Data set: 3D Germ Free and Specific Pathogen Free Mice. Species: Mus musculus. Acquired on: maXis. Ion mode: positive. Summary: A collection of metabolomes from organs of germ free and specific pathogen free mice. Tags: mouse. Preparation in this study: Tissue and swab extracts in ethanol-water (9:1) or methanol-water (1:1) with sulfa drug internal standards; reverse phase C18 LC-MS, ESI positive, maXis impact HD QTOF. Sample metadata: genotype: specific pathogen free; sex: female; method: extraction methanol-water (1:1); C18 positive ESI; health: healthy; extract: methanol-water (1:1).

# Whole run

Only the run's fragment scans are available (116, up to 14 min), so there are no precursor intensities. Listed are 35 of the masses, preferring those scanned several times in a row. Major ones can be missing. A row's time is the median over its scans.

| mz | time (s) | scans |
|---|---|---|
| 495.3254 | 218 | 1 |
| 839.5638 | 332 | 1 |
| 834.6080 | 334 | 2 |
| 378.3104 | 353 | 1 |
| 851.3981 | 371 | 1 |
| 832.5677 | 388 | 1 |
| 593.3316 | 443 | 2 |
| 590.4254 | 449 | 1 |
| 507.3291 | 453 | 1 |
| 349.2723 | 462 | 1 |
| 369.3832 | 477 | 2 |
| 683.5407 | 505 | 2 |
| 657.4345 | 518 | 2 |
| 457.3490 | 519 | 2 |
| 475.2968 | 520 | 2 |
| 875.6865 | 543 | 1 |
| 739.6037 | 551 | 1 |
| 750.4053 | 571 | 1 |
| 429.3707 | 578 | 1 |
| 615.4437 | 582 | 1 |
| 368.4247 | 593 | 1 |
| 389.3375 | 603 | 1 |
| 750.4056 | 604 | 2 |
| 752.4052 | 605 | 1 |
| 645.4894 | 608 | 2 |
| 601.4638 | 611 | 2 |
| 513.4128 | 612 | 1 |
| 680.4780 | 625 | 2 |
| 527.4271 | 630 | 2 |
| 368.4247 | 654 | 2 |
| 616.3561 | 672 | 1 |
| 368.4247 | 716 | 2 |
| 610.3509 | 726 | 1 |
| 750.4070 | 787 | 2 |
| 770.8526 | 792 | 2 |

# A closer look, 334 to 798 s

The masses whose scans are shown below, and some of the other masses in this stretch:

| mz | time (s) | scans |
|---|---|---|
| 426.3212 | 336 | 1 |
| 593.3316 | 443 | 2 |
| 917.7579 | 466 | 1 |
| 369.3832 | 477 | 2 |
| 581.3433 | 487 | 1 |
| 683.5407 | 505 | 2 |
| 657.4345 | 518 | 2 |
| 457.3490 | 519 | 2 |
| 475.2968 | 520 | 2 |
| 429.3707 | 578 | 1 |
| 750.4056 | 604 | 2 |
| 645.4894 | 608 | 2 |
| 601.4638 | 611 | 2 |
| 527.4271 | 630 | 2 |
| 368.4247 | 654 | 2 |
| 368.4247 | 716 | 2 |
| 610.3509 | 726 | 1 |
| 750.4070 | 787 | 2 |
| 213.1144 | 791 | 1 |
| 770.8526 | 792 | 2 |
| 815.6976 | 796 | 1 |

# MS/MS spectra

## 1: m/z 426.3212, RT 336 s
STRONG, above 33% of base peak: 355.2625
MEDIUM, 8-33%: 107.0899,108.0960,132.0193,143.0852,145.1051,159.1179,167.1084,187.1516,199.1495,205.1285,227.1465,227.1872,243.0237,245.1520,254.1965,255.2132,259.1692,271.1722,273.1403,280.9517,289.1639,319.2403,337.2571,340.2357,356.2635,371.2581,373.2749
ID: Tentatively cholic acid, CC(CCC(=O)O)C1CCC2C3C(O)CC4CC(O)CCC4(C)C3CC(O)C12C or a related isomer (C24H40O5, [M+NH4]+). Much of the strong signal is not assigned to this ion.

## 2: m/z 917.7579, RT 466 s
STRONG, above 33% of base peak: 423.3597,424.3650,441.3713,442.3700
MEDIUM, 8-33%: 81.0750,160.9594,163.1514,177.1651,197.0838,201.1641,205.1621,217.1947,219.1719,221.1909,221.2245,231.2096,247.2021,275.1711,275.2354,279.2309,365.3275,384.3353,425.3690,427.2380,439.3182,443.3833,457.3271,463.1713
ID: Best ion formula, uncertain: C60H101O6+. Likely class: Glycerolipids.
Peak formulas, by exact mass:
441.3713: C30H49O2+
439.3182: C29H43O3+
423.3597: C30H47O+
279.2309: C18H31O2+
275.2354: C19H31O+
231.2096: C17H27+
221.1909: C15H25O+
217.1947: C16H25+
201.1641: C15H21+

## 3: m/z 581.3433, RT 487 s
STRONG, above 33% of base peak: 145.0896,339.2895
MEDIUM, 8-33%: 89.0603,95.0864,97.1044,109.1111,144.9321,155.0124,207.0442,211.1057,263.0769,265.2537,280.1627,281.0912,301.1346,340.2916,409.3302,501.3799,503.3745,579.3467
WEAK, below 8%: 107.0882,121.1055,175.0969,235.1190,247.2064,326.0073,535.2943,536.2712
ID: Likely formula C28H53O10P ([M+H]+, ion C28H54O10P+). Likely class: Glycerophospholipids.
Peak formulas, by exact mass:
501.3799: C28H53O7+ (HPO3 lost)
409.3302: C25H45O4+ (C3H9O6P lost)
339.2895: C21H39O3+
265.2537: C18H33O+
247.2064: C17H27O+
235.1190: C10H19O6+
175.0969: C8H15O4+
95.0864: C7H11+
89.0603: C4H9O2+

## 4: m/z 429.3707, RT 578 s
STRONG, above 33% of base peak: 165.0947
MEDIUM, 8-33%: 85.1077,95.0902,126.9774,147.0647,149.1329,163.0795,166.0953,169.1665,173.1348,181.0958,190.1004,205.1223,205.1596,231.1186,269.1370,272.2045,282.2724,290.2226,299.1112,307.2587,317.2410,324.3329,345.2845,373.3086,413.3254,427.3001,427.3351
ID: Composition C29H49O2+; not identified further. A better scan would help confirm this. Much of the strong signal is not assigned to this ion.

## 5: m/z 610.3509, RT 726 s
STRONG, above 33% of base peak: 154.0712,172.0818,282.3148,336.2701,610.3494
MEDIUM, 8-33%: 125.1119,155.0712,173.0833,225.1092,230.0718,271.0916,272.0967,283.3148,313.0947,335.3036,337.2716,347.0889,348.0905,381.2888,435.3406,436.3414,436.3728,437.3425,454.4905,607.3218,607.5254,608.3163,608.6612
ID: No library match. No confident formula. Fragments with one fitting formula: 155.0712 C8H11O3+.

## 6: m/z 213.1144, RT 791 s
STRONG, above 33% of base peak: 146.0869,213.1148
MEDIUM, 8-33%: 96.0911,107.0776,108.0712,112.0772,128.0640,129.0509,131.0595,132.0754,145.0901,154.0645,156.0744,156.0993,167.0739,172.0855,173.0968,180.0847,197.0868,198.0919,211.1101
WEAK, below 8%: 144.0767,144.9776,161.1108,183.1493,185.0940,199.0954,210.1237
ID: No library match. No confident formula. Mass differences fit C2H6O to 167.0739. Fragments with one fitting formula: 131.0595 C8H7N2+.

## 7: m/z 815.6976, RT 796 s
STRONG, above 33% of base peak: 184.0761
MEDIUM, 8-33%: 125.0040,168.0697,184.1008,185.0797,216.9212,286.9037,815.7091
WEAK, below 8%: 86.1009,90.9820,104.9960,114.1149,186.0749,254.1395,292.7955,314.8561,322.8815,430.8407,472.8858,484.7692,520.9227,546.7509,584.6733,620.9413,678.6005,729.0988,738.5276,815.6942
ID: Likely the lipid SM 42:1;O2 (C47H95N2O6P, [M+H]+).
Peak formulas, by exact mass:
815.7091: C47H96N2O6P+ (precursor)
815.6942: C47H96N2O6P+ (precursor)
184.0761: C12H10NO+

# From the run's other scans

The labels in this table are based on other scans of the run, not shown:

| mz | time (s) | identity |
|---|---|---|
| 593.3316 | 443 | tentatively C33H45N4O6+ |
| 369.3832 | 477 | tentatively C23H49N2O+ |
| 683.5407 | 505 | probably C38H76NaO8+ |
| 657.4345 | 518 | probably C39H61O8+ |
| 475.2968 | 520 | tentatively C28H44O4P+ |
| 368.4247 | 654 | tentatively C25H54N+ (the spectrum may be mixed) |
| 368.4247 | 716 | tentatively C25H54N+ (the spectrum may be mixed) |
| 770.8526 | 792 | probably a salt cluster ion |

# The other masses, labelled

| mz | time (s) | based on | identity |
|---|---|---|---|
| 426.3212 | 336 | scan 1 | tentatively cholic acid or an isomer, C24H40O5 [M+NH4]+ (the spectrum may be mixed) |
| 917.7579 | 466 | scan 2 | tentatively C60H101O6+ |
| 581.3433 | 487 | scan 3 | probably C28H53O10P [M+H]+ |
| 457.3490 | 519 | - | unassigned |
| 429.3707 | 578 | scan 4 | probably C29H49O2+ (the spectrum may be mixed) |
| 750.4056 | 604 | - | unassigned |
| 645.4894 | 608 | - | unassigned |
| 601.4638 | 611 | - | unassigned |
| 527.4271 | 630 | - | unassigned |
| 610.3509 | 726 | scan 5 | unassigned |
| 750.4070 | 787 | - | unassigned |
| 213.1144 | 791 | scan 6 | unassigned |
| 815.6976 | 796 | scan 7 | likely SM 42:1;O2, C47H95N2O6P [M+H]+ |